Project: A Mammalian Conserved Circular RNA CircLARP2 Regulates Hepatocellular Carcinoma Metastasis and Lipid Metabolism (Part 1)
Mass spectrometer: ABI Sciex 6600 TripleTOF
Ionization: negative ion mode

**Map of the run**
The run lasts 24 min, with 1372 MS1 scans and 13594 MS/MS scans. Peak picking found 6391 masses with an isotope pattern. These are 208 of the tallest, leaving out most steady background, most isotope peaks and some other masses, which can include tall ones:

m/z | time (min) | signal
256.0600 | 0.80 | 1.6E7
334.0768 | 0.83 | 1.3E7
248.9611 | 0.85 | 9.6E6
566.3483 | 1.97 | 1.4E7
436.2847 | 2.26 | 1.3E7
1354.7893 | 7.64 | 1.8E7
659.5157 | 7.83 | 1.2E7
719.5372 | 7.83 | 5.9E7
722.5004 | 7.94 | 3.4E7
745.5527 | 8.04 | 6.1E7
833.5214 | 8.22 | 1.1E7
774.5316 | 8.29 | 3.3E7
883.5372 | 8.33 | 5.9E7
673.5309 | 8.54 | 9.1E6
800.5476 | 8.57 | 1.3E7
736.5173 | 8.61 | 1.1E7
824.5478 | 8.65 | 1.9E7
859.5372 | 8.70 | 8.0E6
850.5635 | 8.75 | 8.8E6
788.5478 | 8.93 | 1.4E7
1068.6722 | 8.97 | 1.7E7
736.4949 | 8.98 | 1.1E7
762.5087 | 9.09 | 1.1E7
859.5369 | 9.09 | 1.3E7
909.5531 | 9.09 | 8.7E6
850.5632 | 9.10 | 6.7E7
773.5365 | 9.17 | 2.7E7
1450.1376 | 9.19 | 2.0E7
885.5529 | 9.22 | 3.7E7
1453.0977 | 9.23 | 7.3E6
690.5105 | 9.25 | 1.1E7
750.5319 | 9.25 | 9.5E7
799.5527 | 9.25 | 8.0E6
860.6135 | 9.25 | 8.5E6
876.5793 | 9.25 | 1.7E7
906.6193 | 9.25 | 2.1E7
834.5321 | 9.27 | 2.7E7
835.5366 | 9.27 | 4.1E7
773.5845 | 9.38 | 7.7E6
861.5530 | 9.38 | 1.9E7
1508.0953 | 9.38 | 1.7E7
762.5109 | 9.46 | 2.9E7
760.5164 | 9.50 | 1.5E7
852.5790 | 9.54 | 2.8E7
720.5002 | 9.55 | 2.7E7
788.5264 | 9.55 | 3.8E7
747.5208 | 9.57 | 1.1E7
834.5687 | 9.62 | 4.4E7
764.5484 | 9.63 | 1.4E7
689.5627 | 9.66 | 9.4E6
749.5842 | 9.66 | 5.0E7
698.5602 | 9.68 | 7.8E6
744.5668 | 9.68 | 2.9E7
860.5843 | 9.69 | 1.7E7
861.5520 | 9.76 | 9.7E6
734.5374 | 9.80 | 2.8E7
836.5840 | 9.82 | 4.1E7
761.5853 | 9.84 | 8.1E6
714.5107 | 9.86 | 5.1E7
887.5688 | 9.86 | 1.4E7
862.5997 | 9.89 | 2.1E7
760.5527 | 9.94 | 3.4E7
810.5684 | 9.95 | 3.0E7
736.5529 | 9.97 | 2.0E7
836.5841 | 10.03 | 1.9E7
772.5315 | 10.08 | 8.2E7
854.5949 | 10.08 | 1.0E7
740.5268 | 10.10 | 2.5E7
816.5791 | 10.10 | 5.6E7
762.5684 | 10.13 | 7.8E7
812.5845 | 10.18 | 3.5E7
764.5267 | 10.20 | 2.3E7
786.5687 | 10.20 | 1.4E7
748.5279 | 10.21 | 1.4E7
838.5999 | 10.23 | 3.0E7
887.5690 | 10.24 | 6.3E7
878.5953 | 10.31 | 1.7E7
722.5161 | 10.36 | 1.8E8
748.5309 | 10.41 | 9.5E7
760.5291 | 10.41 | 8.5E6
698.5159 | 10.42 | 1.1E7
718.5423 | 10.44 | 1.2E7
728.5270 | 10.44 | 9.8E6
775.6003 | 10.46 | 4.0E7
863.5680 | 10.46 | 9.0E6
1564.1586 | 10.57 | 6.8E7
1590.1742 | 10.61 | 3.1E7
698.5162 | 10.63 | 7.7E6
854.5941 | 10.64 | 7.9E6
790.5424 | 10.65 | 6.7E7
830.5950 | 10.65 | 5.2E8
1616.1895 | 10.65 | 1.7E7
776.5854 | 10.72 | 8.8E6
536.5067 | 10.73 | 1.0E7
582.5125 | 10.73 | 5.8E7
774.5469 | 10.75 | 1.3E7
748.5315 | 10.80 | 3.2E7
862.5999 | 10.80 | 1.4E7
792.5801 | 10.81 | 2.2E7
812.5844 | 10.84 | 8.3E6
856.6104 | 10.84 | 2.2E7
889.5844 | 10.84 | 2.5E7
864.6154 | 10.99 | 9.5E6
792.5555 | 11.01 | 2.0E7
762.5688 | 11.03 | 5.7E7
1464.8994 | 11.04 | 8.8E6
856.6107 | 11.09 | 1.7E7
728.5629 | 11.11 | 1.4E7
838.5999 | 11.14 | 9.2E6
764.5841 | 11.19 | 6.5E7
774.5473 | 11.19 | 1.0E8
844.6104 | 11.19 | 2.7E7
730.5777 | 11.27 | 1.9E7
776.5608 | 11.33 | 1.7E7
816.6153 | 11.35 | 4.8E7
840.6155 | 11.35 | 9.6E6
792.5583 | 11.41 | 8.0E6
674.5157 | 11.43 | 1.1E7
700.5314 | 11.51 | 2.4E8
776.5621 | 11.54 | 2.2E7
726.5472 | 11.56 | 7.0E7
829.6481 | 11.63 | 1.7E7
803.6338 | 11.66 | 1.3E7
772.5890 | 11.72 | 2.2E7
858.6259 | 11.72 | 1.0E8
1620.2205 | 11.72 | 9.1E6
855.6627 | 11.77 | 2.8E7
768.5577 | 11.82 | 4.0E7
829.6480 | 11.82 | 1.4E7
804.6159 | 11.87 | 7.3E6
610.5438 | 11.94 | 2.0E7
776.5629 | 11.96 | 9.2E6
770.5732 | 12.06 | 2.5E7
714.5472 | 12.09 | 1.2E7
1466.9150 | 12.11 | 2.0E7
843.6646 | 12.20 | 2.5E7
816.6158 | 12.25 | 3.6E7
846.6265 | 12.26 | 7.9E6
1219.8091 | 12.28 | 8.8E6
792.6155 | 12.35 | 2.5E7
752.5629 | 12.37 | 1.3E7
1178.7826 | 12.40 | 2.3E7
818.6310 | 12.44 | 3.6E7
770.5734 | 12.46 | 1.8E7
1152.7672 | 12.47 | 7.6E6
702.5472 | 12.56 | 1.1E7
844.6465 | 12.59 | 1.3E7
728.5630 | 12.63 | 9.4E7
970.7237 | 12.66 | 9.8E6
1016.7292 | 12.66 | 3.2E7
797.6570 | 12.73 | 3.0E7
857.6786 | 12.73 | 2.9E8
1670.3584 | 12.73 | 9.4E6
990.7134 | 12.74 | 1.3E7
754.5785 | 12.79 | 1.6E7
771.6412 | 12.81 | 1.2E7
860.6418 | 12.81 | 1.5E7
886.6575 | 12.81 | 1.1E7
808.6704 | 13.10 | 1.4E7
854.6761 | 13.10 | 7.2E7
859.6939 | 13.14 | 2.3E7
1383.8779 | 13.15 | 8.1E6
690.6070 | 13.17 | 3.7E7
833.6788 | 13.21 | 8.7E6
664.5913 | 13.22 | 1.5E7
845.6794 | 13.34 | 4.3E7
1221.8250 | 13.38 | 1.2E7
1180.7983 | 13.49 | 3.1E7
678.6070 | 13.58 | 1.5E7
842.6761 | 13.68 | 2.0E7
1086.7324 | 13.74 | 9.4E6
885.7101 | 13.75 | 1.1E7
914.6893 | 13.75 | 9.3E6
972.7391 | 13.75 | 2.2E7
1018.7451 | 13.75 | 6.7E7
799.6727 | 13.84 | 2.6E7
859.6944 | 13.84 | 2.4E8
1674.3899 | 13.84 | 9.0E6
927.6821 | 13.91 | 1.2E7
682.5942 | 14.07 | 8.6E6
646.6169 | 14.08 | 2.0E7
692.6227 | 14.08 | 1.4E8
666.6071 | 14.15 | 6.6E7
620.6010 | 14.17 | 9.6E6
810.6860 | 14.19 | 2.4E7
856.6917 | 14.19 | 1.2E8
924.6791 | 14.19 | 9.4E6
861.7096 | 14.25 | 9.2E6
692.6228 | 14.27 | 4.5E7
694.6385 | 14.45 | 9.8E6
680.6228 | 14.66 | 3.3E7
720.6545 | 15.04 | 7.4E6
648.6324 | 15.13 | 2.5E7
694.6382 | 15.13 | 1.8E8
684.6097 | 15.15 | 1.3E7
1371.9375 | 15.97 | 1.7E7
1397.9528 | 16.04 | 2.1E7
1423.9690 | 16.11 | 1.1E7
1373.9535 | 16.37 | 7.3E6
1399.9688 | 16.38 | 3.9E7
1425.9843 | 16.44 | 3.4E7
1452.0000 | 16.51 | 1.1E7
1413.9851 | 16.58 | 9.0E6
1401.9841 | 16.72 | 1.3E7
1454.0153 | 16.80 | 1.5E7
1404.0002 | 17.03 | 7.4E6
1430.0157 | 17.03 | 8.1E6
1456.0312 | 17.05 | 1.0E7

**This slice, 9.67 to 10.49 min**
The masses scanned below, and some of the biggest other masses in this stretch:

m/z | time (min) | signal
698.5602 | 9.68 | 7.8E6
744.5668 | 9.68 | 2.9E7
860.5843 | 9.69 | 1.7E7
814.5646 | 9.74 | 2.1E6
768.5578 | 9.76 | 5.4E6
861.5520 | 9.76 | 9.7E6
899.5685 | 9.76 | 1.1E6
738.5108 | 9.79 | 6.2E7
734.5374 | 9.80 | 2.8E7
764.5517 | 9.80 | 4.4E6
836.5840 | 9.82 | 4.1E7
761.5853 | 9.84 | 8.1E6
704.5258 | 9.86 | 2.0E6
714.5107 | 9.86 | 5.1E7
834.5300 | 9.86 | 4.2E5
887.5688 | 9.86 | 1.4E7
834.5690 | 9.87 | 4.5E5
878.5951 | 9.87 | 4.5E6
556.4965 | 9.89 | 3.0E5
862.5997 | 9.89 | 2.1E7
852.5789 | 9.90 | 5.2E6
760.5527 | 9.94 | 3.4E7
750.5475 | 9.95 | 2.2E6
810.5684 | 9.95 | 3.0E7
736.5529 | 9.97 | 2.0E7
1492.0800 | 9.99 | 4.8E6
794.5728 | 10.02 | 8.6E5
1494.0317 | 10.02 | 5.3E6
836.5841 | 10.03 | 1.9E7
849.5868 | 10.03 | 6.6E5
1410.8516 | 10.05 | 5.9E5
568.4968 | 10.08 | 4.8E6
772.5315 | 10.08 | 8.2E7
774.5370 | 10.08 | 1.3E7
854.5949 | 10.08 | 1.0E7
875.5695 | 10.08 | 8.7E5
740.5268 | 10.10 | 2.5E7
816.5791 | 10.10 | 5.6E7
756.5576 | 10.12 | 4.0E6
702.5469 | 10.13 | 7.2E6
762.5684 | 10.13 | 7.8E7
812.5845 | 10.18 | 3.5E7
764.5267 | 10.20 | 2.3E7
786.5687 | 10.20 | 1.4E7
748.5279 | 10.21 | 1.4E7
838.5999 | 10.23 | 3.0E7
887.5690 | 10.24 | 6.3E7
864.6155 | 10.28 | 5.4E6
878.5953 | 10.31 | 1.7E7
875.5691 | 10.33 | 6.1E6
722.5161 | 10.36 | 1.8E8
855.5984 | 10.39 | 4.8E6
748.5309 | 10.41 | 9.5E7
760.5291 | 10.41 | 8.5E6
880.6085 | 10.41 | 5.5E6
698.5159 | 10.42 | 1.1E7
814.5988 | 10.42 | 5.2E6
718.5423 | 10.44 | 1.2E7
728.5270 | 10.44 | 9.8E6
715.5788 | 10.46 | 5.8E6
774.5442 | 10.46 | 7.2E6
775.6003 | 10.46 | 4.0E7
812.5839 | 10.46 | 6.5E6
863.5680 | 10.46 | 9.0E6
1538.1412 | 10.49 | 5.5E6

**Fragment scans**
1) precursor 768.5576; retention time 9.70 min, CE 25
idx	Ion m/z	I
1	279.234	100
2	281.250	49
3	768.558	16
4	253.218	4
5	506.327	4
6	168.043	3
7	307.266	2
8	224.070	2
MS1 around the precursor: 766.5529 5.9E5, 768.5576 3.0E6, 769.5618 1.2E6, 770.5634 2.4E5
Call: Likely formula C43H80NO8P ([M-H]-, ion C43H79NO8P-). Likely class: Glycerophospholipids.
Chance of each structure for C43H80NO8P [M-H]-:
PE-NMe2(18:2(9Z,12Z)/18:1(9Z)), CCCCCC=CCC=CCCCCCCCC(=O)OCC(COP(=O)(O)OCCN(C)C)OC(=O)CCCCCCCC=CCCCCCCCC: 0.14
PE-NMe2(18:1(9Z)/18:2(9Z,12Z)), CCCCCC=CCC=CCCCCCCCC(=O)OC(COC(=O)CCCCCCCC=CCCCCCCCC)COP(=O)(O)OCCN(C)C: 0.03
something else: 0.83
Peak formulas, by exact mass:
768.558 = C43H79NO8P- (precursor)
281.250 = C18H33O2-
279.234 = C18H31O2-
253.218 = C16H29O2-

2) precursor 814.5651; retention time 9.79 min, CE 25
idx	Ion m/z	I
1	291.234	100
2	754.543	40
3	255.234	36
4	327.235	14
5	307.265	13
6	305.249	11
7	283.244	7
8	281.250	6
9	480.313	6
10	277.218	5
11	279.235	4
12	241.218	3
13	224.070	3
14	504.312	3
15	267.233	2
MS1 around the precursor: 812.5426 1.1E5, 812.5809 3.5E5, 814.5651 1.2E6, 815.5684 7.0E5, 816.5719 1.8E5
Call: Comes out with scan 1, and the two masses fit one molecule, C43H80NO8P, as [M-H]- there and [M+HCOO]- here. Level 3: PC 16:0_19:3 | C43H80NO8P | [M+HCOO]-. Chain lengths come from the fragments; sn-positions and double-bond positions are open.
Peak formulas, by exact mass:
754.543 = C42H77NO8P- (C2H4O2 lost)
327.235 = C22H31O2-
307.265 = C20H35O2-
305.249 = C20H33O2-
291.234 = C19H31O2-
283.244 = C21H31-
281.250 = C18H33O2-
279.235 = C18H31O2-
277.218 = C18H29O2-
255.234 = C16H31O2-

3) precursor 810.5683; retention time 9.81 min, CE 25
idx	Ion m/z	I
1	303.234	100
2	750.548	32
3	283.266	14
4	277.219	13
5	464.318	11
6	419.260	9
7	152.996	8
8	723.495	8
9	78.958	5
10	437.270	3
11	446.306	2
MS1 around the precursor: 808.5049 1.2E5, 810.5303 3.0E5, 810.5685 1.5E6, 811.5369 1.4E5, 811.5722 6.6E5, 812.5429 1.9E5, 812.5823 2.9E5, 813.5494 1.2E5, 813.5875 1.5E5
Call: Likely formula C44H80NO7P ([M+HCOO]-, ion C45H81NO9P-). Likely class: Glycerophospholipids.
Peak formulas, by exact mass:
750.548 = C43H77NO7P- (C2H4O2 lost)
419.260 = C28H35O3-
303.234 = C20H31O2-
283.266 = C18H35O2-
277.219 = C18H29O2-
152.996 = C3H6O5P-
78.958 = O3P-

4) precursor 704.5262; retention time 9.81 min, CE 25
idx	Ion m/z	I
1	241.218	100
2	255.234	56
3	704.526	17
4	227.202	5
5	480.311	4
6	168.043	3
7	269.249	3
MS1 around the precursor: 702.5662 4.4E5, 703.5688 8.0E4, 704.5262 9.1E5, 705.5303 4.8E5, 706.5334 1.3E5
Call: Ion formula C38H75NO8P-; adduct and structure open. Likely class: Glycerophospholipids.
Peak formulas, by exact mass:
704.526 = C38H75NO8P- (precursor)
480.311 = C23H47NO7P-
255.234 = C16H31O2-
241.218 = C15H29O2-
227.202 = C14H27O2-

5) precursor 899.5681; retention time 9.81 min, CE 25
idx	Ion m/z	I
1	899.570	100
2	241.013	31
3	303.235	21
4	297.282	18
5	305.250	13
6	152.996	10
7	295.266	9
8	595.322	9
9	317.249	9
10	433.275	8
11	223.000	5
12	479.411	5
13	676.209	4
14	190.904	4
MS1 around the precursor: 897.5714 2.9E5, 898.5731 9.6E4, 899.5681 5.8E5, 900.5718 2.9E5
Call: [M-H]- of PI 39:4, C48H85O13P (rule-based lipid annotation). Only the total of carbons and double bonds is known.
Peak formulas, by exact mass:
899.570 = C48H84O13P- (precursor)
479.411 = C30H55O4-
433.275 = C29H37O3-
317.249 = C21H33O2-
305.250 = C20H33O2-
303.235 = C20H31O2-
297.282 = C19H37O2-
295.266 = C19H35O2-
241.013 = C6H10O8P-
152.996 = C3H6O5P-

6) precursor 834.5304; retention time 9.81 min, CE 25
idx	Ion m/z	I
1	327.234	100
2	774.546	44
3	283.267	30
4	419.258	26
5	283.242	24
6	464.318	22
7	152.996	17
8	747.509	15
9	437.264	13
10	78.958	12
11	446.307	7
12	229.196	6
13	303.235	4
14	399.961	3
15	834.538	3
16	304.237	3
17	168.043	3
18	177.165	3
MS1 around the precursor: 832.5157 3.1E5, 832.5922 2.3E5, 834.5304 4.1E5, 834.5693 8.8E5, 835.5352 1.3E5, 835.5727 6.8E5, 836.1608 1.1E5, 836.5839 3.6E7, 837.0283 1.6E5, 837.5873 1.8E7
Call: Ion formula C46H77NO10P-; adduct and structure open. Likely class: Glycerophospholipids.
Peak formulas, by exact mass:
834.538 = C46H77NO10P- (precursor)
464.318 = C30H42NO3-
419.258 = C21H40O6P-
327.234 = C22H31O2-
229.196 = C17H25-
152.996 = C3H6O5P-

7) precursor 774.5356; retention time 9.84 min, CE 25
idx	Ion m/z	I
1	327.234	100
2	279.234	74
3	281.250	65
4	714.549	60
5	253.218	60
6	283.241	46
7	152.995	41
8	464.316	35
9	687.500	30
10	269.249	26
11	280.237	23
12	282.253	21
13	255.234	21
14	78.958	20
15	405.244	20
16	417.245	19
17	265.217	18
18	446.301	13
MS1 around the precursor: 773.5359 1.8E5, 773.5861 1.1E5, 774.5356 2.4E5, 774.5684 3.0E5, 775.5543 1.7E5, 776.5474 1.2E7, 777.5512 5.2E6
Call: Likely formula C41H78NO10P ([M-H]-, ion C41H77NO10P-). Likely class: Glycerophospholipids.
Peak formulas, by exact mass:
687.500 = C38H72O8P- (C3H5NO2 lost)
464.316 = C23H47NO6P-
417.245 = C28H33O3-
405.244 = C20H38O6P-
327.234 = C22H31O2-
281.250 = C18H33O2-
279.234 = C18H31O2-
269.249 = C17H33O2-
255.234 = C16H31O2-
253.218 = C16H29O2-
152.995 = C3H6O5P-

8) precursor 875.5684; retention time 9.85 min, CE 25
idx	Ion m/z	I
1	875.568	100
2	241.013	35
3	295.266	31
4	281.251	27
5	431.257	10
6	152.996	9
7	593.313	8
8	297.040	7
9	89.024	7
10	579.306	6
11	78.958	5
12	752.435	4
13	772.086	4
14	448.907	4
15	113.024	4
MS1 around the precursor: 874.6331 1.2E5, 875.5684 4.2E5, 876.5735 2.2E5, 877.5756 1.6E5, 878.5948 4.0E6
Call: Fragments are those of a phosphatidylinositol. Mass fits PI 18:1_19:1, C46H85O13P, as [M-H]-.
Peak formulas, by exact mass:
875.568 = C46H84O13P- (precursor)
593.313 = C28H50O11P-
431.257 = C22H40O6P-
297.040 = C9H14O9P-
295.266 = C19H35O2-
241.013 = C6H10O8P-
152.996 = C3H6O5P-
113.024 = C5H5O3-

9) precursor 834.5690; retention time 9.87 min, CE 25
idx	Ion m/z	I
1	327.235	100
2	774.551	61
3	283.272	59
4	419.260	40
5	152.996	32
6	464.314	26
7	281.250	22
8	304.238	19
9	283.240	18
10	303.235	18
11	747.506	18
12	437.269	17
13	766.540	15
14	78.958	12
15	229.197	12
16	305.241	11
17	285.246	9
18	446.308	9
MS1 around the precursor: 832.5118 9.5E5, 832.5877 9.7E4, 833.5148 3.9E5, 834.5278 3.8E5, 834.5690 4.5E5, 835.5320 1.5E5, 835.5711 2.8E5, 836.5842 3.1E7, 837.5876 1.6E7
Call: Ion formula C47H81NO9P-; adduct and structure open. Likely class: Glycerophospholipids.
Peak formulas, by exact mass:
766.540 = C43H77NO8P- (C4H4O lost)
446.308 = C30H40NO2-
437.269 = C21H42O7P-
419.260 = C28H35O3-
327.235 = C22H31O2-
303.235 = C20H31O2-
281.250 = C18H33O2-
229.197 = C17H25-
152.996 = C3H6O5P-
78.958 = O3P-

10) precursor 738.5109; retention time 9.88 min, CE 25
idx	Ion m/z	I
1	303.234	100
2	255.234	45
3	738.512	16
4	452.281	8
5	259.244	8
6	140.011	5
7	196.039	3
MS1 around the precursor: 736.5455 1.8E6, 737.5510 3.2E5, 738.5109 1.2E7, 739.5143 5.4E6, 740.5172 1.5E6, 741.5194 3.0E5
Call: Level 3: PE 16:0_20:4 | C41H74NO8P | [M-H]-. Chain lengths come from the fragments; sn-positions and double-bond positions are open.
Peak formulas, by exact mass:
738.512 = C41H73NO8P- (precursor)
452.281 = C21H43NO7P-
303.234 = C20H31O2-
259.244 = C19H31-
255.234 = C16H31O2-
140.011 = C2H7NO4P-

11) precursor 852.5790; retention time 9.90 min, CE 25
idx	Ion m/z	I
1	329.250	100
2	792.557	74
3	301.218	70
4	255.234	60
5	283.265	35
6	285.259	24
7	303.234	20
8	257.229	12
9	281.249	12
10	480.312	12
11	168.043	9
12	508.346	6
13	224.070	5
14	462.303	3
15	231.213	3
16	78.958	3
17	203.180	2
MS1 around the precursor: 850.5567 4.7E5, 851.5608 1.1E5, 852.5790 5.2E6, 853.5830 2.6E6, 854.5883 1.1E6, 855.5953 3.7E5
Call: PC 38:5, C46H82NO8P, [M+HCOO]-; phosphatidylcholine by its class-specific fragments. Sum composition; the individual chains are not resolved.
Peak formulas, by exact mass:
792.557 = C45H79NO8P- (C2H4O2 lost)
480.312 = C23H47NO7P-
329.250 = C22H33O2-
303.234 = C20H31O2-
301.218 = C20H29O2-
285.259 = C21H33-
283.265 = C18H35O2-
281.249 = C18H33O2-
257.229 = C19H29-
255.234 = C16H31O2-
224.070 = C7H15NO5P-
168.043 = C4H11NO4P-

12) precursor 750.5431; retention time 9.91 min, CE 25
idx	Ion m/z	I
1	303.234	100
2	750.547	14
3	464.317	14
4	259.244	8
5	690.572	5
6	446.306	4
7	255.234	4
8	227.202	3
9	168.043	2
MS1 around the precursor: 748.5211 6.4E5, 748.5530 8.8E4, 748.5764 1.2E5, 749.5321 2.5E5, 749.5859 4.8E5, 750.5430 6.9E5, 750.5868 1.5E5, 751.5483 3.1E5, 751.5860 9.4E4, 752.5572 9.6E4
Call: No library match. No formula scored well.

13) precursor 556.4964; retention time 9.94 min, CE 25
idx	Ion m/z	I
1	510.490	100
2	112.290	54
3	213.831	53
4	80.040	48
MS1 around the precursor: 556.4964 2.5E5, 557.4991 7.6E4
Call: Ion formula C33H66NO5-; adduct and structure open. Some main peaks are unassigned, so the spectrum may be mixed.

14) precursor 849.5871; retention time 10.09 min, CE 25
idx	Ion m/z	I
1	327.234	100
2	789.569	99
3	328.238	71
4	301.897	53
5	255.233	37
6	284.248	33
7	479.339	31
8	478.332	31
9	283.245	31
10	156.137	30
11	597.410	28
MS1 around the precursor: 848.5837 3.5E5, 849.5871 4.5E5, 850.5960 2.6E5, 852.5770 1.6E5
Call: Tentative composition C48H83NO9P-.

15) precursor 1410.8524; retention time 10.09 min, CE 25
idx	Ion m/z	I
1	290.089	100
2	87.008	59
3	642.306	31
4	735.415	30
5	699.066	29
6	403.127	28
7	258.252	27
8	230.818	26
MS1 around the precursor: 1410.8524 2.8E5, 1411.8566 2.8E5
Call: Tentative composition C69H124N3O26-.

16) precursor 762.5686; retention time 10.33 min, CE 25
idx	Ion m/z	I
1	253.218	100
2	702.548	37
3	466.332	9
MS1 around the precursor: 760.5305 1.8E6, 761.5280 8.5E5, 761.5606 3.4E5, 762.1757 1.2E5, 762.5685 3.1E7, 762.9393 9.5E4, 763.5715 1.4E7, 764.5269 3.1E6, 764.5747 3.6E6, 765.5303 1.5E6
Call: Tentatively the lipid PC O-32:1 (C40H80NO7P, [M+HCOO]-).
Peak formulas, by exact mass:
702.548 = C39H77NO7P- (C2H4O2 lost)
466.332 = C23H49NO6P-
253.218 = C16H29O2-

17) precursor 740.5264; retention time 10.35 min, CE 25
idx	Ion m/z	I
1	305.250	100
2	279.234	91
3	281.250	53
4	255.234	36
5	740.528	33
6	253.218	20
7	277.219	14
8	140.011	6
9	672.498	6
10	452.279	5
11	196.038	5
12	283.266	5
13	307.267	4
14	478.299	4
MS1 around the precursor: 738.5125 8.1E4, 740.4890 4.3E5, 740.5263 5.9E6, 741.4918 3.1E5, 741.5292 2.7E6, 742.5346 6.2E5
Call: Lipid: PE 36:3 (C41H76NO8P, [M-H]-). Sum composition; the individual chains are not resolved.
Peak formulas, by exact mass:
740.528 = C41H75NO8P- (precursor)
672.498 = C37H71NO7P- (C4H4O lost)
452.279 = C21H43NO7P-
305.250 = C20H33O2-
283.266 = C18H35O2-
281.250 = C18H33O2-
279.234 = C18H31O2-
277.219 = C18H29O2-
255.234 = C16H31O2-
253.218 = C16H29O2-
196.038 = C5H11NO5P-

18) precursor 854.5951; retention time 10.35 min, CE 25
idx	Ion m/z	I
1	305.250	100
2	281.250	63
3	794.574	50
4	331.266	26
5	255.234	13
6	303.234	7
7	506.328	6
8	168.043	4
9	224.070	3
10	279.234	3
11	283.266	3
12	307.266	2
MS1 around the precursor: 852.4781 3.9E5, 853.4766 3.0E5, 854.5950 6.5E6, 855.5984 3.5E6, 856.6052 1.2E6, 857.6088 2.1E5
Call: Fragments are those of a phosphatidylcholine. Mass fits PC 18:1_20:3, C46H84NO8P, as [M+HCOO]-.
Peak formulas, by exact mass:
794.574 = C45H81NO8P- (C2H4O2 lost)
506.328 = C25H49NO7P-
331.266 = C22H35O2-
305.250 = C20H33O2-
303.234 = C20H31O2-
281.250 = C18H33O2-
255.234 = C16H31O2-
168.043 = C4H11NO4P-

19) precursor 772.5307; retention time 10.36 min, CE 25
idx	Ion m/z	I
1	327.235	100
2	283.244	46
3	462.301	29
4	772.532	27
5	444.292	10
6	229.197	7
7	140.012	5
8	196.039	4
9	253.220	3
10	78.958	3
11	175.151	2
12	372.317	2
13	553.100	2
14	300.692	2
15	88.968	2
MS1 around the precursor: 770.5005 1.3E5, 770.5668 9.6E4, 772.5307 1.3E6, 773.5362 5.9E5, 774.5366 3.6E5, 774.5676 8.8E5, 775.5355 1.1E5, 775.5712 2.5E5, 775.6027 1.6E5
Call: Ion formula C45H75NO7P-; adduct and structure open. Likely class: Glycerophospholipids.
Peak formulas, by exact mass:
772.532 = C45H75NO7P- (precursor)
327.235 = C22H31O2-
283.244 = C21H31-
229.197 = C17H25-
140.012 = C2H7NO4P-

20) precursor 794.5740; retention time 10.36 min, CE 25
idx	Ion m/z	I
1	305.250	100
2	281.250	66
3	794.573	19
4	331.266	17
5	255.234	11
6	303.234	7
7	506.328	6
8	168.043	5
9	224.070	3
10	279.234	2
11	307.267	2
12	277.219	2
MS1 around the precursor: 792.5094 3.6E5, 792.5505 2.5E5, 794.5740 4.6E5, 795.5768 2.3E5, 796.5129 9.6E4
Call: Ion formula C45H81NO8P-; adduct and structure open. Likely class: Glycerophospholipids.
Peak formulas, by exact mass:
794.573 = C45H81NO8P- (precursor)
506.328 = C25H49NO7P-
305.250 = C20H33O2-
303.234 = C20H31O2-
281.250 = C18H33O2-
255.234 = C16H31O2-
168.043 = C4H11NO4P-

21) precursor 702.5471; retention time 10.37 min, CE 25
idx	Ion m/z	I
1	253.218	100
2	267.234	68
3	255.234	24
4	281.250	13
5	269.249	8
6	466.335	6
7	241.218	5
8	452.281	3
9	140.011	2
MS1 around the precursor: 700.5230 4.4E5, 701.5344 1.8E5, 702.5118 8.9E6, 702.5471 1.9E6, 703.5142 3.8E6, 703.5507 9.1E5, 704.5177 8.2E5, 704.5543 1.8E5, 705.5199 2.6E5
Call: Comes out with scan 16, which has this ion among its fragments, so it may be a piece formed before the scan. Without that clue: Lipid PC O-31:1 (C39H78NO7P, [M-H]-); chains and positions are not fixed.
Peak formulas, by exact mass:
281.250 = C18H33O2-
269.249 = C17H33O2-
267.234 = C17H31O2-
255.234 = C16H31O2-
253.218 = C16H29O2-
241.218 = C15H29O2-

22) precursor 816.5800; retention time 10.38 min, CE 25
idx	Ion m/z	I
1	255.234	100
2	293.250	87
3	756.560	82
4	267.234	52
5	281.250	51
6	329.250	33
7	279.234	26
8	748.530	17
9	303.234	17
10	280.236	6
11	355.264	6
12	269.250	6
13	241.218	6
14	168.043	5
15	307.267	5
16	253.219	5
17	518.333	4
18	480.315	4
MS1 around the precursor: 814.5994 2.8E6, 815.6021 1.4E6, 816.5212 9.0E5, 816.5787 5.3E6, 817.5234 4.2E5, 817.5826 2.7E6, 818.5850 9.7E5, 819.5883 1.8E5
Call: [M+HCOO]- of PC 35:2, C43H82NO8P (rule-based lipid annotation).
Peak formulas, by exact mass:
748.530 = C43H75NO7P-
355.264 = C24H35O2-
329.250 = C22H33O2-
303.234 = C20H31O2-
293.250 = C19H33O2-
281.250 = C18H33O2-
279.234 = C18H31O2-
269.250 = C17H33O2-
267.234 = C17H31O2-
255.234 = C16H31O2-
253.219 = C16H29O2-
241.218 = C15H29O2-
168.043 = C4H11NO4P-

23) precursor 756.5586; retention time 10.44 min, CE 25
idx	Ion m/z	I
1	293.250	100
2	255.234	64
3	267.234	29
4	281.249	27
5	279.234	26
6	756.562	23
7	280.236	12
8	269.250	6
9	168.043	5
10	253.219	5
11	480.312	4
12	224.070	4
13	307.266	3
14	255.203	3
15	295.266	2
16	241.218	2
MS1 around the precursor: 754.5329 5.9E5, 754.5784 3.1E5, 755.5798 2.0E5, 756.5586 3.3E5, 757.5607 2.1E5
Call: Ion formula C42H79NO8P-; adduct and structure open. Likely class: Glycerophospholipids.
Peak formulas, by exact mass:
756.562 = C42H79NO8P- (precursor)
480.312 = C23H47NO7P-
293.250 = C19H33O2-
281.249 = C18H33O2-
279.234 = C18H31O2-
269.250 = C17H33O2-
267.234 = C17H31O2-
255.234 = C16H31O2-
224.070 = C7H15NO5P-
168.043 = C4H11NO4P-

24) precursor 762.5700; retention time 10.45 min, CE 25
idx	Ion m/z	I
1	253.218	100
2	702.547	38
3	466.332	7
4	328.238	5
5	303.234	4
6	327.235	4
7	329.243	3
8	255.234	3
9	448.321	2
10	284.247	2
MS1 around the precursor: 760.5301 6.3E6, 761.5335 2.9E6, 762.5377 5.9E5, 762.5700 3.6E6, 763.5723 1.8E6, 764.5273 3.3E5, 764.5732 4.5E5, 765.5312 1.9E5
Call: Tentatively the lipid PC O-32:1 (C40H80NO7P, [M+HCOO]-).
Peak formulas, by exact mass:
702.547 = C39H77NO7P- (C2H4O2 lost)
466.332 = C23H49NO6P-
253.218 = C16H29O2-

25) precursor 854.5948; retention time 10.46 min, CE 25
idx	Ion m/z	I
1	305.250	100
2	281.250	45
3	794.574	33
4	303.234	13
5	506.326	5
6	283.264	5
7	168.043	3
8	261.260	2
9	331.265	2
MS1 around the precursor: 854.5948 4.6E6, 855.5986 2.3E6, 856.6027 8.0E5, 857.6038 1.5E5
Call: [M+HCOO]- of PC 18:1_20:3, C46H84NO8P (rule-based lipid annotation).
Peak formulas, by exact mass:
794.574 = C45H81NO8P- (C2H4O2 lost)
506.326 = C25H49NO7P-
305.250 = C20H33O2-
303.234 = C20H31O2-
281.250 = C18H33O2-

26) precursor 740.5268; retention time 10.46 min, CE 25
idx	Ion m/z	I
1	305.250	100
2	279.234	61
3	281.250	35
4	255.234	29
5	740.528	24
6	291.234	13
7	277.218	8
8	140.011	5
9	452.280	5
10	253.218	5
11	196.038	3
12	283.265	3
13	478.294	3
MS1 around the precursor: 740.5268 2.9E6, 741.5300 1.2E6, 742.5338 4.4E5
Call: Level 3: PE 36:3 | C41H76NO8P | [M-H]-.
Peak formulas, by exact mass:
740.528 = C41H75NO8P- (precursor)
452.280 = C21H43NO7P-
305.250 = C20H33O2-
291.234 = C19H31O2-
281.250 = C18H33O2-
279.234 = C18H31O2-
277.218 = C18H29O2-
255.234 = C16H31O2-
253.218 = C16H29O2-
140.011 = C2H7NO4P-

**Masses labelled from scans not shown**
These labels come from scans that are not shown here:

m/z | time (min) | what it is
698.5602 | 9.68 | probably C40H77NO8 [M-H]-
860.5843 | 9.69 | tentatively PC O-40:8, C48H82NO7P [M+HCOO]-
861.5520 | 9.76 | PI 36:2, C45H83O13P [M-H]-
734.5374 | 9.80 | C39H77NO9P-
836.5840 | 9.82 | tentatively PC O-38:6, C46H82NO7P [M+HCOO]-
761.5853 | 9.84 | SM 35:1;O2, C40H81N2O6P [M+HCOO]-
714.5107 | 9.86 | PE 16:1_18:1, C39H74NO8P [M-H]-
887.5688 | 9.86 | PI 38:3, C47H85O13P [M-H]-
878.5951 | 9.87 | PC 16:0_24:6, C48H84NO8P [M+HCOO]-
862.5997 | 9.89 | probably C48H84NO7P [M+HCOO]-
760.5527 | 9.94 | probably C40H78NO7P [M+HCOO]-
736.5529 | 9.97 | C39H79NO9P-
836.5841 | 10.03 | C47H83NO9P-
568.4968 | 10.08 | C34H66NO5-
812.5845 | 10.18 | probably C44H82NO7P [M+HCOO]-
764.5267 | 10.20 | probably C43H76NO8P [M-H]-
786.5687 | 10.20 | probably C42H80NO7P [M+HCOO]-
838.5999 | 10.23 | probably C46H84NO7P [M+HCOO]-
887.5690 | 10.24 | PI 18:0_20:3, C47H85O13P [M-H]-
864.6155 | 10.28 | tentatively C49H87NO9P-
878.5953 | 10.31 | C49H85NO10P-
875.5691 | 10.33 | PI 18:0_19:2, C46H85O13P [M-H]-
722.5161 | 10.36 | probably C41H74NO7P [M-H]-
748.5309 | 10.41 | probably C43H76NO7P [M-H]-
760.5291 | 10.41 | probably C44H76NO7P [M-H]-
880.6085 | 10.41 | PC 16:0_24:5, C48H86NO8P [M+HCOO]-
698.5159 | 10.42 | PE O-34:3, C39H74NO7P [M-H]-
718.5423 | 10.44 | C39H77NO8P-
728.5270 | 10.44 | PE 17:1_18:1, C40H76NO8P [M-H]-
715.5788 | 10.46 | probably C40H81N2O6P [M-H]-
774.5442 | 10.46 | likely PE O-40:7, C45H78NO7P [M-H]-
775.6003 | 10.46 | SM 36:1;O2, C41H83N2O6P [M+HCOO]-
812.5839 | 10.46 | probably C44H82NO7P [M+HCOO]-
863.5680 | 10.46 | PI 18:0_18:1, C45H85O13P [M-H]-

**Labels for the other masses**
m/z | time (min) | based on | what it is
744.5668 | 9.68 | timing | probably [M+HCOO]- of the molecule that gives 698.5602 (C40H77NO8)
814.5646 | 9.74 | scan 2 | PC 16:0_19:3, C43H80NO8P [M+HCOO]-
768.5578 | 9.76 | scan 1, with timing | probably [M-H]- of the molecule that gives 814.5646 (PC 16:0_19:3)
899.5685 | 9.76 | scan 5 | PI 39:4, C48H85O13P [M-H]-
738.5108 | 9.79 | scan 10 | PE 16:0_20:4, C41H74NO8P [M-H]-
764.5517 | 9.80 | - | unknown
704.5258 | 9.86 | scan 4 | C38H75NO8P-
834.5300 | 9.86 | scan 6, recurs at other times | C46H77NO10P- (perhaps background, or a peak's tail)
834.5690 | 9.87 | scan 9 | C47H81NO9P-
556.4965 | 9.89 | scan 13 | probably C33H66NO5- (the spectrum may be mixed)
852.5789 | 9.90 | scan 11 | PC 38:5, C46H82NO8P [M+HCOO]-
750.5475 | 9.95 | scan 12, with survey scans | probably an isotope peak of 746.5159
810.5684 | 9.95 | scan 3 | probably C44H80NO7P [M+HCOO]-
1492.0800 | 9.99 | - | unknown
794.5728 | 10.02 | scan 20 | C45H81NO8P-
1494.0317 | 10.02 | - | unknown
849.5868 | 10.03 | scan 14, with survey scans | probably an isotope peak of 848.5831
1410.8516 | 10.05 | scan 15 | tentatively C69H124N3O26-
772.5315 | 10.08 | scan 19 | C45H75NO7P-
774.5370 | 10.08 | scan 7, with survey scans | probably an isotope peak of 772.5315, and not the ion that its scan alone suggests
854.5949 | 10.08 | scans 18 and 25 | PC 18:1_20:3, C46H84NO8P [M+HCOO]-
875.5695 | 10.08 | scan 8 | PI 18:1_19:1, C46H85O13P [M-H]-
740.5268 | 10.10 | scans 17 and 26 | PE 36:3, C41H76NO8P [M-H]-
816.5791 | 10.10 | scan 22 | PC 35:2, C43H82NO8P [M+HCOO]-
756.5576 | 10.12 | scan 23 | C42H79NO8P-
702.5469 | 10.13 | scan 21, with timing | PC O-31:1, C39H78NO7P [M-H]-, though it may just be an in-source fragment of the molecule that gives 762.5684 (tentatively PC O-32:1)
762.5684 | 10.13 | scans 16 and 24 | tentatively PC O-32:1, C40H80NO7P [M+HCOO]-
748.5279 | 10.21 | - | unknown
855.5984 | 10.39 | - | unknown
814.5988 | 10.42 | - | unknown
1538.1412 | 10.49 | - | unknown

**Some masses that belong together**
- At 9.68 min, 2 masses probably come from one molecule, C40H77NO8: 698.5602 [M-H]- and 744.5668 [M+HCOO]-.
- At 9.74 min, 2 masses probably come from one molecule, PC 16:0_19:3 (C43H80NO8P): 814.5646 [M+HCOO]- and 768.5578 [M-H]-.